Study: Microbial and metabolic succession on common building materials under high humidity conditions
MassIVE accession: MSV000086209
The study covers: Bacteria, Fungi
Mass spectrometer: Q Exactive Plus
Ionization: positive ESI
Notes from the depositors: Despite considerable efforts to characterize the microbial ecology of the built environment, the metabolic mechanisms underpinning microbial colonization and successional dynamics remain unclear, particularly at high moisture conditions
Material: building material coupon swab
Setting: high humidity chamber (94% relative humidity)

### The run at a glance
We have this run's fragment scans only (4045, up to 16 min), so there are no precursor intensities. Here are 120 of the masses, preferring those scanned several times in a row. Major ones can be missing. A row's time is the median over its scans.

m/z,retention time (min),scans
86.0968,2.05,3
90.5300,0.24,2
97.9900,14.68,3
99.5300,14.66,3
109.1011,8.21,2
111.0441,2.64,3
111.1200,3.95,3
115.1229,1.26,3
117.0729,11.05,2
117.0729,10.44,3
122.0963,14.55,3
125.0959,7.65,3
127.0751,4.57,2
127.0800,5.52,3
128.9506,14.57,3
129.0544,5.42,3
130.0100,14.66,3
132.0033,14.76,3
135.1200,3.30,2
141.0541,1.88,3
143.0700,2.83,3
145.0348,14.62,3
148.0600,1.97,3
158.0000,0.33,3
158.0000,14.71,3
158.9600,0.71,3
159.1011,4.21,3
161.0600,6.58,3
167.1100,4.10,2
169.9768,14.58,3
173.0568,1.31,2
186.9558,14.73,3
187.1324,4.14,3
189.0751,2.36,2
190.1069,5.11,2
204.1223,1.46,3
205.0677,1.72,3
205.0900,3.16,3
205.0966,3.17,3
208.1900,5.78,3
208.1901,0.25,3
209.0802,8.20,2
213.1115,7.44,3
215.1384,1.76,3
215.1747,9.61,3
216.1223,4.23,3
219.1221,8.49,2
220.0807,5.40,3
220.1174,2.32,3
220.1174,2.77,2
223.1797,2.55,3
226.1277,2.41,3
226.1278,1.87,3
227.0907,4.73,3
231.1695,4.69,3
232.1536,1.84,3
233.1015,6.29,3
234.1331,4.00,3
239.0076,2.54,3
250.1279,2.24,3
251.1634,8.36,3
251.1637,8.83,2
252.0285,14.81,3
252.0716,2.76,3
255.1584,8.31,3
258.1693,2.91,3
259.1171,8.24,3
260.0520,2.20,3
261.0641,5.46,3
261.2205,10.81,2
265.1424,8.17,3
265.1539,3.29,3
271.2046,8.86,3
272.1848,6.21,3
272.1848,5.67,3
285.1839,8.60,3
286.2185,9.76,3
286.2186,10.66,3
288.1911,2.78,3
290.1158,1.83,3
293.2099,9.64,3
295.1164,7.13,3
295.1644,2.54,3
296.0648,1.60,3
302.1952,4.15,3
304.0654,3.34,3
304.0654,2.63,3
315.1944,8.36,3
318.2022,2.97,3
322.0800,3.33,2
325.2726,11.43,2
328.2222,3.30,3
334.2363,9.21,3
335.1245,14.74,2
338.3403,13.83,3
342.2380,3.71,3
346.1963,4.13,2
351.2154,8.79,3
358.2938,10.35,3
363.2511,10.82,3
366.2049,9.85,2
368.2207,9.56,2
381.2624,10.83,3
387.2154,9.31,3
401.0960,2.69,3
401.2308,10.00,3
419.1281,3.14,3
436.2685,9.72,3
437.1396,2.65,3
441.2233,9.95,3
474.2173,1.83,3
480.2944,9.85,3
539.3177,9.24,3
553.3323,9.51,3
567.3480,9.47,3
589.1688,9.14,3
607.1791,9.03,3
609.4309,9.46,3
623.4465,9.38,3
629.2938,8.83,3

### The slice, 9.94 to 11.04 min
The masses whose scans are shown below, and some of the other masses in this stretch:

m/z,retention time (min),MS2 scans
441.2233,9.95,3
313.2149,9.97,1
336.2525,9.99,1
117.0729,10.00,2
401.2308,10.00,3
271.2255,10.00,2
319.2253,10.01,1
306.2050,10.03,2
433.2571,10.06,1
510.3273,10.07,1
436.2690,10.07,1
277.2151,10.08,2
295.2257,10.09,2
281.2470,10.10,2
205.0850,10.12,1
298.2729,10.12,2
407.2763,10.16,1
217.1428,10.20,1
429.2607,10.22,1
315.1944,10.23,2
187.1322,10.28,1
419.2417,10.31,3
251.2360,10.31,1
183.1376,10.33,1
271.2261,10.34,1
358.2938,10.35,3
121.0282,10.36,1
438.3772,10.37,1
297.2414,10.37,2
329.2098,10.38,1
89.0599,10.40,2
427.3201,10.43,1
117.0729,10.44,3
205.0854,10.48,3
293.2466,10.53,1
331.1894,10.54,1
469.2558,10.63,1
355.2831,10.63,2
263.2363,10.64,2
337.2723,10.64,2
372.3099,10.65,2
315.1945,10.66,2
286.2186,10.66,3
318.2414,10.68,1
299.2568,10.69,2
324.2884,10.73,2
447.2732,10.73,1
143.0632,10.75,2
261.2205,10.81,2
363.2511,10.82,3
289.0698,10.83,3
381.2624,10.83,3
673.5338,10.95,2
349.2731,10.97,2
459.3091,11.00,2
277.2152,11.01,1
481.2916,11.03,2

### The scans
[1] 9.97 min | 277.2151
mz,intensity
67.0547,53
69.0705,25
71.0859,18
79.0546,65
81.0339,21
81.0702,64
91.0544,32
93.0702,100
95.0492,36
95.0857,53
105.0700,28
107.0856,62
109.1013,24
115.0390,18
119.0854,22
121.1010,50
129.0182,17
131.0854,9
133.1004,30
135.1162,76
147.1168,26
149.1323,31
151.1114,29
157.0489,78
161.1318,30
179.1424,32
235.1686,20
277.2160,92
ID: The ion is C18H29O2+.
Peaks: 67.0547 C5H7+; 69.0705 C5H9+; 71.0859 C5H11+; 79.0546 C6H7+ (loss of C12H22O2); 81.0339 C5H5O+ (loss of C13H24O); 81.0702 C6H9+ (loss of C12H20O2); 91.0544 C7H7+ (loss of C11H22O2); 93.0702 C7H9+ (loss of C11H20O2); 95.0492 C6H7O+ (loss of C12H22O); 95.0857 C7H11+ (loss of C11H18O2); 105.0700 C8H9+ (loss of C10H20O2); 107.0856 C8H11+ (loss of C10H18O2); 109.1013 C8H13+ (loss of C10H16O2); 119.0854 C9H11+ (loss of C9H18O2); 121.1010 C9H13+ (loss of C9H16O2); 131.0854 C10H11+ (loss of C8H18O2); 133.1004 C10H13+ (loss of C8H16O2); 135.1162 C10H15+ (loss of C8H14O2); 147.1168 C11H15+ (loss of C7H14O2); 149.1323 C11H17+ (loss of C7H12O2); 151.1114 C10H15O+ (loss of C8H14O); 161.1318 C12H17+ (loss of C6H12O2); 179.1424 C12H19O+ (loss of C6H10O); 235.1686 C15H23O2+ (loss of C3H6); 277.2160 C18H29O2+ precursor

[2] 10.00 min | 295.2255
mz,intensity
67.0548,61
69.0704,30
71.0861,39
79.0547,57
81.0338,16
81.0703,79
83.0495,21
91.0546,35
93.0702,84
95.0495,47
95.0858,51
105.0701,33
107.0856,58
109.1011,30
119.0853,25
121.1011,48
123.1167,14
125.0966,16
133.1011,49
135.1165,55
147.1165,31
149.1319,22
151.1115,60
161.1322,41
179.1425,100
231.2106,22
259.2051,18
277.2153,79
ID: The ion is C18H31O3+.
Peaks: 67.0548 C5H7+; 69.0704 C5H9+; 71.0861 C5H11+; 79.0547 C6H7+; 81.0338 C5H5O+; 81.0703 C6H9+; 83.0495 C5H7O+; 91.0546 C7H7+; 93.0702 C7H9+; 95.0495 C6H7O+; 95.0858 C7H11+; 105.0701 C8H9+ (loss of C10H22O3); 107.0856 C8H11+ (loss of C10H20O3); 109.1011 C8H13+ (loss of C10H18O3); 119.0853 C9H11+ (loss of C9H20O3); 121.1011 C9H13+ (loss of C9H18O3); 123.1167 C9H15+ (loss of C9H16O3); 125.0966 C8H13O+ (loss of C10H18O2); 133.1011 C10H13+ (loss of C8H18O3); 135.1165 C10H15+ (loss of C8H16O3); 147.1165 C11H15+ (loss of C7H16O3); 149.1319 C11H17+ (loss of C7H14O3); 151.1115 C10H15O+ (loss of C8H16O2); 161.1322 C12H17+ (loss of C6H14O3); 179.1425 C12H19O+ (loss of C6H12O2); 231.2106 C17H27+ (loss of CH2O2 + H2O); 259.2051 C18H27O+ (loss of 2 H2O); 277.2153 C18H29O2+ (loss of H2O)

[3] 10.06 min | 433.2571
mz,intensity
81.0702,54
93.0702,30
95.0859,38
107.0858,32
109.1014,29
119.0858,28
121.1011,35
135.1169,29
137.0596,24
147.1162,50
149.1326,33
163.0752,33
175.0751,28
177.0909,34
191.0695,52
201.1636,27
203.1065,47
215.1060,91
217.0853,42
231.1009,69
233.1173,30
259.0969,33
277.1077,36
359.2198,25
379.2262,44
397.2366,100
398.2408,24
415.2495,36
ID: The ion is C25H37O6+.
Peaks: 81.0702 C6H9+; 93.0702 C7H9+; 95.0859 C7H11+; 107.0858 C8H11+; 109.1014 C8H13+; 119.0858 C9H11+; 121.1011 C9H13+; 135.1169 C10H15+; 137.0596 C8H9O2+; 147.1162 C11H15+; 149.1326 C11H17+; 163.0752 C10H11O2+; 175.0751 C11H11O2+; 177.0909 C11H13O2+; 191.0695 C11H11O3+; 201.1636 C15H21+; 203.1065 C13H15O2+; 215.1060 C14H15O2+; 217.0853 C13H13O3+; 231.1009 C14H15O3+; 233.1173 C14H17O3+; 259.0969 C15H15O4+ (loss of C10H22O2); 277.1077 C15H17O5+ (loss of C10H20O); 379.2262 C25H31O3+ (loss of 3 H2O); 397.2366 C25H33O4+ (loss of 2 H2O); 415.2495 C25H35O5+ (loss of H2O)

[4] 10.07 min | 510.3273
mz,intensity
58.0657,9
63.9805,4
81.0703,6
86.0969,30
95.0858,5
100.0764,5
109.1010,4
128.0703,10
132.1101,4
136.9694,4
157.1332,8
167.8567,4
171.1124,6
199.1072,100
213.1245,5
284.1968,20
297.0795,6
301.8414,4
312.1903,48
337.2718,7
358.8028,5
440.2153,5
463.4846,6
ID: The ion is C25H44N5O6+.
Peaks: 58.0657 C3H8N+; 81.0703 C6H9+; 86.0969 C5H12N+; 95.0858 C7H11+; 100.0764 C5H10NO+; 109.1010 C8H13+; 128.0703 C6H10NO2+; 157.1332 C8H17N2O+; 171.1124 C8H15N2O2+; 199.1072 C9H15N2O3+; 213.1245 C10H17N2O3+; 284.1968 C14H26N3O3+

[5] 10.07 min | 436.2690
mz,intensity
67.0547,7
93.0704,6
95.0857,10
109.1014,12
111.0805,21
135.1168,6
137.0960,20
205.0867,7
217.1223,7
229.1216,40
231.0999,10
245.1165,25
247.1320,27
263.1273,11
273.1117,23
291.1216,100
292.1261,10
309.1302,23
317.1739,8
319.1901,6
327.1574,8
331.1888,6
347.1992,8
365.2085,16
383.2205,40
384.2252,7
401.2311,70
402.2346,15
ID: C24H38NO6+; most likely C24H34O6 as [M+NH4]+. No structure assigned.
Peaks: 67.0547 C5H7+; 93.0704 C7H9+; 95.0857 C7H11+; 109.1014 C8H13+; 111.0805 C7H11O+; 135.1168 C10H15+; 137.0960 C9H13O+; 205.0867 C12H13O3+; 217.1223 C14H17O2+; 229.1216 C15H17O2+; 245.1165 C15H17O3+ (loss of C9H21NO3); 247.1320 C15H19O3+ (loss of C9H19NO3); 263.1273 C15H19O4+ (loss of C9H19NO2); 291.1216 C16H19O5+ (loss of C8H19NO); 317.1739 C19H25O4+ (loss of C5H13NO2); 319.1901 C19H27O4+ (loss of C5H11NO2); 347.1992 C24H27O2+; 383.2205 C24H31O4+ (loss of 2 H2O + NH3); 401.2311 C24H33O5+ (loss of H2O + NH3)
Structure candidates for C24H34O6 [M+NH4]+, most likely first: CJ-13, COc1cc(OC)c2c(c1)C(CCCCCCC1CCC3(CCC(C)O3)O1)OC2=O: 0.09; COc1cc(OC)c2c(c1)C(CCCCCC(=O)CCCC1CCC(C)O1)OC2=O: 0.07; COc1cc(OC)c2c(c1)C(CCCCCC1CCCC3(CCC(C)O3)O1)OC2=O: 0.03; something else: 0.81

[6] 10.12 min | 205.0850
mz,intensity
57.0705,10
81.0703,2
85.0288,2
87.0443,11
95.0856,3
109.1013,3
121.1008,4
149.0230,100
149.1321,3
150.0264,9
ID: The ion is C12H13O3+.
Peaks: 57.0705 C4H9+ (loss of C8H4O3); 87.0443 C4H7O2+ (loss of C8H6O); 121.1008 C9H13+ (loss of C3O3); 149.0230 C8H5O3+ (loss of C4H8)

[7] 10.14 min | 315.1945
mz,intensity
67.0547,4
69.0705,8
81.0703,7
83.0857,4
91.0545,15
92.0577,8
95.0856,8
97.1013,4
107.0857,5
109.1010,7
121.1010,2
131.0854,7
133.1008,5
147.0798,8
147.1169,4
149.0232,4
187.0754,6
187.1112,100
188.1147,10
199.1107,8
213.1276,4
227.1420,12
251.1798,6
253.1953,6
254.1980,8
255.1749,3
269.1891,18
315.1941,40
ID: Tentative: 1,4a-dimethyl-9-oxo-7-propan-2-yl-3,4,10,10a-tetrahydro-2H-phenanthrene-1-carboxylic acid (C20H26O3, [M+H]+), CC(C)c1ccc2c(c1)C(=O)CC1C(C)(C(=O)O)CCCC21C, or a close isomer.
Peaks: 107.0857 C8H11+; 131.0854 C10H11+ (loss of C10H16O3); 147.0798 C10H11O+ (loss of C10H16O2); 147.1169 C11H15+ (loss of C9H12O3); 187.1112 C13H15O+ (loss of C7H12O2); 213.1276 C15H17O+ (loss of C5H10O2); 227.1420 C16H19O+ (loss of C4H8O2); 251.1798 C19H23+ (loss of CH2O2 + H2O); 253.1953 C19H25+ (loss of CH2O3); 269.1891 C19H25O+ (loss of CH2O2); 315.1941 C20H27O3+ precursor

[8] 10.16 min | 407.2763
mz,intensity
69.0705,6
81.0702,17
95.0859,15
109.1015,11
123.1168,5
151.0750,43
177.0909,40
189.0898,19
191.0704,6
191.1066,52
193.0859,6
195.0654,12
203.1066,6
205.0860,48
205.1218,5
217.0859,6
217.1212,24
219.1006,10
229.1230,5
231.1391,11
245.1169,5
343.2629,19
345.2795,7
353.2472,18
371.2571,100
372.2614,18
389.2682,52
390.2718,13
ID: Mass differences fit H2O to 389.2682, 2 H2O to 371.2571, 3 H2O to 353.2472, CH2O2 + H2O to 343.2629. Tentative formulas, best first: C24H39O5+ 0.85. If C24H39O5+: fragment formulas: 389.2682 C24H37O4+, 371.2571 C24H35O3+, 353.2472 C24H33O2+, 345.2795 C23H37O2+, 343.2629 C23H35O2+, 231.1391 C15H19O2+, 219.1006 C13H15O3+, 217.0859 C13H13O3+, 205.1218 C13H17O2+, 205.0860 C12H13O3+, 203.1066 C13H15O2+, 195.0654 C10H11O4+, 193.0859 C11H13O3+, 191.1066 C12H15O2+, 191.0704 C11H11O3+, 177.0909 C11H13O2+, 151.0750 C9H11O2+, 123.1168 C9H15+, 109.1015 C8H13+, 95.0859 C7H11+, 81.0702 C6H9+, 69.0705 C5H9+. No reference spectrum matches. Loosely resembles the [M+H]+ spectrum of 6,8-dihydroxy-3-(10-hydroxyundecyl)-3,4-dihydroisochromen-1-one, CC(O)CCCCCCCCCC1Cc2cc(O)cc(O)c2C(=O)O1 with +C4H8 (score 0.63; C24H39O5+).

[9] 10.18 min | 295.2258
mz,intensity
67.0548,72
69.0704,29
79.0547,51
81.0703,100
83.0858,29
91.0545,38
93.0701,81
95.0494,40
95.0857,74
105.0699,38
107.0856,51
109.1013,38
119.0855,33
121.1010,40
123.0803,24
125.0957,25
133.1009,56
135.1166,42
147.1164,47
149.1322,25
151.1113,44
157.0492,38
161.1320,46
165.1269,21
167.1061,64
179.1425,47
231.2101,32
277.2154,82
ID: The ion is C18H31O3+.
Peaks: 67.0548 C5H7+; 69.0704 C5H9+; 79.0547 C6H7+; 81.0703 C6H9+; 83.0858 C6H11+; 91.0545 C7H7+; 93.0701 C7H9+; 95.0494 C6H7O+; 95.0857 C7H11+; 105.0699 C8H9+ (loss of C10H22O3); 107.0856 C8H11+ (loss of C10H20O3); 109.1013 C8H13+ (loss of C10H18O3); 119.0855 C9H11+ (loss of C9H20O3); 121.1010 C9H13+ (loss of C9H18O3); 123.0803 C8H11O+ (loss of C10H20O2); 125.0957 C8H13O+ (loss of C10H18O2); 133.1009 C10H13+ (loss of C8H18O3); 135.1166 C10H15+ (loss of C8H16O3); 147.1164 C11H15+ (loss of C7H16O3); 149.1322 C11H17+ (loss of C7H14O3); 151.1113 C10H15O+ (loss of C8H16O2); 161.1320 C12H17+ (loss of C6H14O3); 165.1269 C11H17O+ (loss of C7H14O2); 167.1061 C10H15O2+ (loss of C8H16O); 179.1425 C12H19O+ (loss of C6H12O2); 231.2101 C17H27+ (loss of CH2O2 + H2O); 277.2154 C18H29O2+ (loss of H2O)

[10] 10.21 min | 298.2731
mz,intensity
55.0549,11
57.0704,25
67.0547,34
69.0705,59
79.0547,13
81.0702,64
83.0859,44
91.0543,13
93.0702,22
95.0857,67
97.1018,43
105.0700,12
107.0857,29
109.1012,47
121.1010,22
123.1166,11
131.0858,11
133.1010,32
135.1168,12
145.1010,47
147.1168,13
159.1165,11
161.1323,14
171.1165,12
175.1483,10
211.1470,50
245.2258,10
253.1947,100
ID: The ion is C18H36NO2+.
Peaks: 55.0549 C4H7+; 57.0704 C4H9+; 67.0547 C5H7+; 69.0705 C5H9+; 79.0547 C6H7+; 81.0702 C6H9+; 83.0859 C6H11+; 91.0543 C7H7+; 93.0702 C7H9+; 95.0857 C7H11+; 97.1018 C7H13+; 105.0700 C8H9+; 107.0857 C8H11+; 109.1012 C8H13+ (loss of C10H23NO2); 121.1010 C9H13+; 123.1166 C9H15+ (loss of C9H21NO2); 131.0858 C10H11+; 133.1010 C10H13+; 135.1168 C10H15+; 145.1010 C11H13+; 147.1168 C11H15+; 159.1165 C12H15+; 161.1323 C12H17+; 245.2258 C18H29+ (loss of 2 H2O + NH3)

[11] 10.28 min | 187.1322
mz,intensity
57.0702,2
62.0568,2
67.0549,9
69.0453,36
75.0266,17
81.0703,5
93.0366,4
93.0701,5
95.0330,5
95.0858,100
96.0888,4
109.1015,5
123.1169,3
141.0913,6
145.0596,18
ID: C10H19O3+; most likely C10H18O3 as [M+H]+. No structure assigned.
Peaks: 67.0549 C5H7+ (loss of C5H12O3); 81.0703 C6H9+ (loss of C4H10O3); 93.0701 C7H9+; 95.0858 C7H11+ (loss of C3H8O3); 109.1015 C8H13+ (loss of C2H6O3); 141.0913 C8H13O2+ (loss of C2H6O)

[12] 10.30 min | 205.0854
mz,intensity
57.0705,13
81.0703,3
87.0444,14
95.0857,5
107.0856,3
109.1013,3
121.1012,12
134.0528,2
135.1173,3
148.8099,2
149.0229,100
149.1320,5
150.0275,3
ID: The ion is C12H13O3+.
Peaks: 57.0705 C4H9+ (loss of C8H4O3); 87.0444 C4H7O2+ (loss of C8H6O); 121.1012 C9H13+ (loss of C3O3); 149.0229 C8H5O3+ (loss of C4H8)

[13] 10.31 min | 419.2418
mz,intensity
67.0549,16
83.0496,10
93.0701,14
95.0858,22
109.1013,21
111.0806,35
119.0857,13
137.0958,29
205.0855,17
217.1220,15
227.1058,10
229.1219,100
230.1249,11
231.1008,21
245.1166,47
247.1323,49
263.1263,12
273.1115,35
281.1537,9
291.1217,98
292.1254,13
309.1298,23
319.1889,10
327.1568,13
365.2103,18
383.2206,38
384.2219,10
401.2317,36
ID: The ion is C24H35O6+.
Peaks: 67.0549 C5H7+; 83.0496 C5H7O+; 93.0701 C7H9+; 95.0858 C7H11+; 109.1013 C8H13+; 111.0806 C7H11O+; 119.0857 C9H11+; 137.0958 C9H13O+; 205.0855 C12H13O3+; 217.1220 C14H17O2+; 227.1058 C15H15O2+ (loss of C9H20O4); 229.1219 C15H17O2+ (loss of C9H18O4); 231.1008 C14H15O3+ (loss of C10H20O3); 245.1166 C15H17O3+ (loss of C9H18O3); 247.1323 C15H19O3+ (loss of C9H16O3); 273.1115 C16H17O4+ (loss of C8H18O2); 291.1217 C16H19O5+ (loss of C8H16O); 365.2103 C24H29O3+ (loss of 3 H2O); 383.2206 C24H31O4+ (loss of 2 H2O); 401.2317 C24H33O5+ (loss of H2O)

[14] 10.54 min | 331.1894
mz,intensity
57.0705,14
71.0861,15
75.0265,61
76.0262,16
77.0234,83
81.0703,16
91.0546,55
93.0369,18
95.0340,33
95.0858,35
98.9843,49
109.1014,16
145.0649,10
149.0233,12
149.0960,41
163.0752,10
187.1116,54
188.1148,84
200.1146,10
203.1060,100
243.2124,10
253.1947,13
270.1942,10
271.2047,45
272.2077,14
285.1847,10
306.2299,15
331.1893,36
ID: Ion formula probably C20H27O4+.
Peaks: 57.0705 C4H9+; 71.0861 C5H11+; 77.0234 C2H5O3+; 81.0703 C6H9+; 91.0546 C7H7+; 95.0340 C2H7O4+; 95.0858 C7H11+; 109.1014 C8H13+; 145.0649 C10H9O+ (loss of C10H18O3); 149.0233 C8H5O3+ (loss of C12H22O); 149.0960 C10H13O+ (loss of C10H14O3); 163.0752 C10H11O2+ (loss of C10H16O2); 187.1116 C13H15O+ (loss of C7H12O3); 203.1060 C13H15O2+ (loss of C7H12O2); 253.1947 C19H25+ (loss of CH2O4); 285.1847 C19H25O2+ (loss of CH2O2); 331.1893 C20H27O4+ precursor

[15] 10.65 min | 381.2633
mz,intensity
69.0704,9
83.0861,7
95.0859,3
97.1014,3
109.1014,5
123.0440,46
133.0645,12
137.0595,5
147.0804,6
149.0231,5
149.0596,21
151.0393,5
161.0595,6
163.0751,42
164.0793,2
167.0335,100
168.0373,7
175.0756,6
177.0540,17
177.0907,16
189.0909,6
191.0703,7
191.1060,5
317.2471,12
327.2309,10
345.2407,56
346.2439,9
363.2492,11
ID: [M+H]+ of C22H36O5; a weak lead is Phanerosporic acid, CC(O)CCCCCCCCCCCCCc1cc(O)cc(O)c1C(=O)O or something close to it.
Peaks: 69.0704 C5H9+; 83.0861 C6H11+; 109.1014 C8H13+; 123.0440 C7H7O2+; 133.0645 C9H9O+; 137.0595 C8H9O2+; 147.0804 C10H11O+; 149.0231 C8H5O3+; 149.0596 C9H9O2+; 151.0393 C8H7O3+; 161.0595 C10H9O2+; 163.0751 C10H11O2+; 167.0335 C8H7O4+; 175.0756 C11H11O2+; 177.0540 C10H9O3+; 177.0907 C11H13O2+; 189.0909 C12H13O2+; 191.0703 C11H11O3+; 191.1060 C12H15O2+ (loss of C10H22O3); 317.2471 C21H33O2+ (loss of CH2O2 + H2O); 327.2309 C22H31O2+ (loss of 3 H2O)
Structure candidates for C22H36O5 [M+H]+, most likely first: Phanerosporic acid, CC(O)CCCCCCCCCCCCCc1cc(O)cc(O)c1C(=O)O: 0.32; something else: 0.68

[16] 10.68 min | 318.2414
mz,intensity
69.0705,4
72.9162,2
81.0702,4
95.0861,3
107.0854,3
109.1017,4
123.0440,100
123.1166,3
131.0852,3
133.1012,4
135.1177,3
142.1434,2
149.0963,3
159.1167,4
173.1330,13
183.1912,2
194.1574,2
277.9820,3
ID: [M+NH4]+ of C20H28O2; a weak lead is dehydroabietic acid, CC(C)c1ccc2c(c1)CCC1C(C)(C(=O)O)CCCC21C or something close to it.
Peaks: 81.0702 C6H9+; 123.0440 C7H7O2+ (loss of C13H25N); 159.1167 C12H15+ (loss of C8H17NO2); 173.1330 C13H17+ (loss of C7H15NO2)
Structure candidates for C20H28O2 [M+NH4]+, most likely first: dehydroabietic acid, CC(C)c1ccc2c(c1)CCC1C(C)(C(=O)O)CCCC21C: 0.41; CC(C)(O)c1ccc2c(c1)CCC1C(C)(C=O)CCCC21C: 0.08; CC(C)c1ccc2c(c1)CCC1C(C)(OC=O)CCCC21C: 0.06; CC(C)c1ccc2c(c1)C(O)CC1C(C)(C=O)CCCC21C: 0.04; something else: 0.41

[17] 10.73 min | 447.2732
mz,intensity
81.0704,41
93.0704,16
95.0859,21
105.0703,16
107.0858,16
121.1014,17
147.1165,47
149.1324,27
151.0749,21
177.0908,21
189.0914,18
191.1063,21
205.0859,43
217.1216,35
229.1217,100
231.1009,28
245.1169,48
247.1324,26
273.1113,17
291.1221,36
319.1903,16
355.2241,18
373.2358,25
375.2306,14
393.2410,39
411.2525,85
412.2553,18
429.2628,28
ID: [M+H]+ of C26H38O6; a weak lead is C=CCOc1cc(OC)c2c(c1)C(CCCCCCCCCC(=O)CCC(C)O)OC2=O or something close to it.
Peaks: 81.0704 C6H9+; 93.0704 C7H9+; 95.0859 C7H11+; 105.0703 C8H9+; 107.0858 C8H11+; 121.1014 C9H13+; 147.1165 C11H15+; 149.1324 C11H17+; 151.0749 C9H11O2+; 177.0908 C11H13O2+; 189.0914 C12H13O2+; 191.1063 C12H15O2+; 205.0859 C12H13O3+; 217.1216 C14H17O2+; 229.1217 C15H17O2+; 231.1009 C14H15O3+; 245.1169 C15H17O3+; 247.1324 C15H19O3+; 273.1113 C16H17O4+ (loss of C10H22O2); 291.1221 C16H19O5+ (loss of C10H20O); 319.1903 C19H27O4+ (loss of C7H12O2); 373.2358 C23H33O4+ (loss of C3H6O2); 375.2306 C26H31O2+; 393.2410 C26H33O3+ (loss of 3 H2O); 411.2525 C26H35O4+ (loss of 2 H2O); 429.2628 C26H37O5+ (loss of H2O)

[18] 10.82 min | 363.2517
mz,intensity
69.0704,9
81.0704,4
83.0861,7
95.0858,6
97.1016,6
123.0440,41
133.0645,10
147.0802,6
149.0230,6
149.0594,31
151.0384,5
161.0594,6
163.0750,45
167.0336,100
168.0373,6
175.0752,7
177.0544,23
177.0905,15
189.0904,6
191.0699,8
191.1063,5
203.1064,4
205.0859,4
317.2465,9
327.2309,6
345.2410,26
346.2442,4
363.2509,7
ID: Comes out with scan 15, and the two masses fit one molecule, C22H36O5, as [M+H]+ there and [M+H-H2O]+ here. The ion is then C22H35O4+.
Peaks: 69.0704 C5H9+; 81.0704 C6H9+; 83.0861 C6H11+; 95.0858 C7H11+; 97.1016 C7H13+; 123.0440 C7H7O2+; 133.0645 C9H9O+; 147.0802 C10H11O+; 149.0230 C8H5O3+; 149.0594 C9H9O2+; 151.0384 C8H7O3+; 161.0594 C10H9O2+; 163.0750 C10H11O2+; 167.0336 C8H7O4+ (loss of C14H28); 175.0752 C11H11O2+ (loss of C11H24O2); 177.0544 C10H9O3+ (loss of C12H26O); 177.0905 C11H13O2+ (loss of C11H22O2); 189.0904 C12H13O2+ (loss of C10H22O2); 191.0699 C11H11O3+ (loss of C11H24O); 191.1063 C12H15O2+ (loss of C10H20O2); 203.1064 C13H15O2+ (loss of C9H20O2); 205.0859 C12H13O3+ (loss of C10H22O); 317.2465 C21H33O2+ (loss of CH2O2); 327.2309 C22H31O2+ (loss of 2 H2O); 345.2410 C22H33O3+ (loss of H2O); 363.2509 C22H35O4+ precursor

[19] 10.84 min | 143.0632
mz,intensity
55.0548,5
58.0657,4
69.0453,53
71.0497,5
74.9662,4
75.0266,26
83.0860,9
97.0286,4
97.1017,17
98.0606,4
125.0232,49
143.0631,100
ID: Ion formula probably C6H11N2S+. The call may need more than this one scan.
Peaks: 55.0548 C4H7+ (loss of C2H4N2S); 58.0657 C3H8N+ (loss of C3H3NS); 69.0453 C3H5N2+ (loss of C3H6S); 75.0266 C3H7S+ (loss of C3H4N2); 83.0860 C6H11+ (loss of N2S); 143.0631 C6H11N2S+ precursor
Structure candidates for C6H10N2S [M+H]+, most likely first: 3-imidazol-1-ylpropane-1-thiol, SCCCn1ccnc1: 0.26; something else: 0.74

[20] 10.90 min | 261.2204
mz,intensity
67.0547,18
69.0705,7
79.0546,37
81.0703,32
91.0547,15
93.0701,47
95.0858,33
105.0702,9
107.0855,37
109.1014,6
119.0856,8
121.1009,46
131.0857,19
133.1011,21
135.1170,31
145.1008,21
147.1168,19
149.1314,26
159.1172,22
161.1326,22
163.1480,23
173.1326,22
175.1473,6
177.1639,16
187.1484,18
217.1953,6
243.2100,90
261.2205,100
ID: Tentatively the lipid FA 18:3 (C18H30O2, [M+H-H2O]+).
Peaks: 67.0547 C5H7+ (loss of C13H22O); 69.0705 C5H9+ (loss of C13H20O); 79.0546 C6H7+ (loss of C12H22O); 81.0703 C6H9+ (loss of C12H20O); 91.0547 C7H7+ (loss of C11H22O); 93.0701 C7H9+ (loss of C11H20O); 95.0858 C7H11+ (loss of C11H18O); 105.0702 C8H9+ (loss of C10H20O); 107.0855 C8H11+ (loss of C10H18O); 109.1014 C8H13+ (loss of C10H16O); 119.0856 C9H11+ (loss of C9H18O); 121.1009 C9H13+ (loss of C9H16O); 131.0857 C10H11+ (loss of C8H18O); 133.1011 C10H13+ (loss of C8H16O); 135.1170 C10H15+ (loss of C8H14O); 145.1008 C11H13+ (loss of C7H16O); 147.1168 C11H15+ (loss of C7H14O); 159.1172 C12H15+ (loss of C6H14O); 161.1326 C12H17+ (loss of C6H12O); 163.1480 C12H19+ (loss of C6H10O); 173.1326 C13H17+ (loss of C5H12O); 175.1473 C13H19+ (loss of C5H10O); 177.1639 C13H21+ (loss of C5H8O); 187.1484 C14H19+ (loss of C4H10O); 217.1953 C16H25+ (loss of C2H4O); 243.2100 C18H27+ (loss of H2O); 261.2205 C18H29O+ precursor

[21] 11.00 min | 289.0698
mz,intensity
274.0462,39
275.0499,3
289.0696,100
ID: C15H13O6+; most likely C15H12O6 as [M+H]+. No structure assigned.
Peaks: 274.0462 C14H10O6+•; 289.0696 C15H13O6+ precursor

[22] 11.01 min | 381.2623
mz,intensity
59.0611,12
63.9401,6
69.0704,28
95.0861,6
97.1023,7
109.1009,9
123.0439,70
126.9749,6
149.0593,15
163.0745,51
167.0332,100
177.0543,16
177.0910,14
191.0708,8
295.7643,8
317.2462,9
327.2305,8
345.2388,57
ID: [M+H]+ of C22H36O5; a weak lead is Phanerosporic acid, CC(O)CCCCCCCCCCCCCc1cc(O)cc(O)c1C(=O)O or something close to it.
Peaks: 69.0704 C5H9+; 95.0861 C7H11+; 109.1009 C8H13+; 123.0439 C7H7O2+; 149.0593 C9H9O2+; 163.0745 C10H11O2+; 167.0332 C8H7O4+; 177.0543 C10H9O3+; 177.0910 C11H13O2+; 191.0708 C11H11O3+; 317.2462 C21H33O2+ (loss of CH2O2 + H2O); 327.2305 C22H31O2+ (loss of 3 H2O)
Structure candidates for C22H36O5 [M+H]+, most likely first: Phanerosporic acid, CC(O)CCCCCCCCCCCCCc1cc(O)cc(O)c1C(=O)O: 0.32; something else: 0.68

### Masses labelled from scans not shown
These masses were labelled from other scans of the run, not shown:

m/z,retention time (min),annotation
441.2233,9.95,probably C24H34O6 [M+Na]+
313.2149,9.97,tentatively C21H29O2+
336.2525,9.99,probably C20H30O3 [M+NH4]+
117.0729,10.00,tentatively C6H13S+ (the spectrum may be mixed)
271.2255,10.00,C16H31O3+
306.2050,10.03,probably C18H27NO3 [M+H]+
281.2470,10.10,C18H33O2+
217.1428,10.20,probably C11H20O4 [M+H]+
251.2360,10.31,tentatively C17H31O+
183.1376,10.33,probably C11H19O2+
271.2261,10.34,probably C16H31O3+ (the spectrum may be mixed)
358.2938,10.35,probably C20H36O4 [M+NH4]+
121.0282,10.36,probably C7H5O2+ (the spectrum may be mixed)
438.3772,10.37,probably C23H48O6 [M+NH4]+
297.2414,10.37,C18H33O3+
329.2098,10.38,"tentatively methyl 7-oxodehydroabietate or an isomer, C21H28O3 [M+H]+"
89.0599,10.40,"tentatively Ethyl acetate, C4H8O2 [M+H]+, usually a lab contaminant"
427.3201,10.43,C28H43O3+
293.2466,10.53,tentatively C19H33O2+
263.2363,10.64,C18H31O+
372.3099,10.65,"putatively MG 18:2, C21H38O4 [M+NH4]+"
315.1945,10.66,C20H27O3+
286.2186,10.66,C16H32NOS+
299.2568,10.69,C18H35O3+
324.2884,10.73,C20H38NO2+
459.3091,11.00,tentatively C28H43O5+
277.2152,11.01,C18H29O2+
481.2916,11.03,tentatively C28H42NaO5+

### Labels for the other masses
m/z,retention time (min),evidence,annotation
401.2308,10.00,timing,probably [M+H-H2O]+ of the molecule that gives 436.2690 (C24H34O6)
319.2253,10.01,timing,probably [M+H]+ of the molecule that gives 336.2525 (C20H30O3)
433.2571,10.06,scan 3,C25H37O6+
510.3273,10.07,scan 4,C25H44N5O6+
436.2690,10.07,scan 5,probably C24H34O6 [M+NH4]+
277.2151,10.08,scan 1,C18H29O2+
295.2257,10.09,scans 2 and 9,C18H31O3+
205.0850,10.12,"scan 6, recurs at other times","C12H13O3+ (perhaps background, or a peak's tail)"
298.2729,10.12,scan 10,C18H36NO2+
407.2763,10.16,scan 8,not assigned
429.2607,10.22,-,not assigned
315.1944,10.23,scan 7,"tentatively 1,4a-dimethyl-9-oxo-7-propan-2-yl-3,4,10,10a-tetrahydro-2H-phenanthrene-1-carboxylic acid or an isomer, C20H26O3 [M+H]+"
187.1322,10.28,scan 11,probably C10H18O3 [M+H]+
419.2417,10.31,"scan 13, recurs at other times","C24H35O6+ (perhaps background, or a peak's tail)"
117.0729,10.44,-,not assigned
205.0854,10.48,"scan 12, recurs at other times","C12H13O3+ (perhaps background, or a peak's tail)"
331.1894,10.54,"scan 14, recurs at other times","tentatively C20H27O4+ (perhaps background, or a peak's tail)"
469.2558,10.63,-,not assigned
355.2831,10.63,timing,probably [M+H]+ of the molecule that gives 372.3099 (putatively MG 18:2)
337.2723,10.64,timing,probably [M+H-H2O]+ of the molecule that gives 372.3099 (putatively MG 18:2)
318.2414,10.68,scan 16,"tentatively dehydroabietic acid or an isomer, C20H28O2 [M+NH4]+"
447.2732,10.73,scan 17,"tentatively C=CCOc1cc(OC)c2c(c1)C(CCCCCCCCCC(=O)CCC(C)O)OC2=O or an isomer, C26H38O6 [M+H]+"
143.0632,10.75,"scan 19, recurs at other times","tentatively C6H11N2S+ (perhaps background, or a peak's tail)"
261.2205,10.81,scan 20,"tentatively FA 18:3, C18H30O2 [M+H-H2O]+"
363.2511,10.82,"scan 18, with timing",probably [M+H-H2O]+ of the molecule that gives 381.2624 (tentatively Phanerosporic acid or an isomer)
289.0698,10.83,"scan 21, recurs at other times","probably C15H12O6 [M+H]+ (perhaps background, or a peak's tail)"
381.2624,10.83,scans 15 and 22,"tentatively Phanerosporic acid or an isomer, C22H36O5 [M+H]+"
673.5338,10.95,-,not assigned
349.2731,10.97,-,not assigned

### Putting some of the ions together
- At 9.99 min, 2 masses probably come from one molecule, C20H30O3: 336.2525 [M+NH4]+ and 319.2253 [M+H]+.
- At 10.07 min, 2 masses probably come from one molecule, C24H34O6: 436.2690 [M+NH4]+ and 401.2308 [M+H-H2O]+.
- At 10.65 min, 3 masses probably come from one molecule, putatively MG 18:2 (C21H38O4): 372.3099 [M+NH4]+, 355.2831 [M+H]+ and 337.2723 [M+H-H2O]+.
- At 10.83 min, 2 masses probably come from one molecule, tentatively Phanerosporic acid or an isomer (C22H36O5): 381.2624 [M+H]+ and 363.2511 [M+H-H2O]+.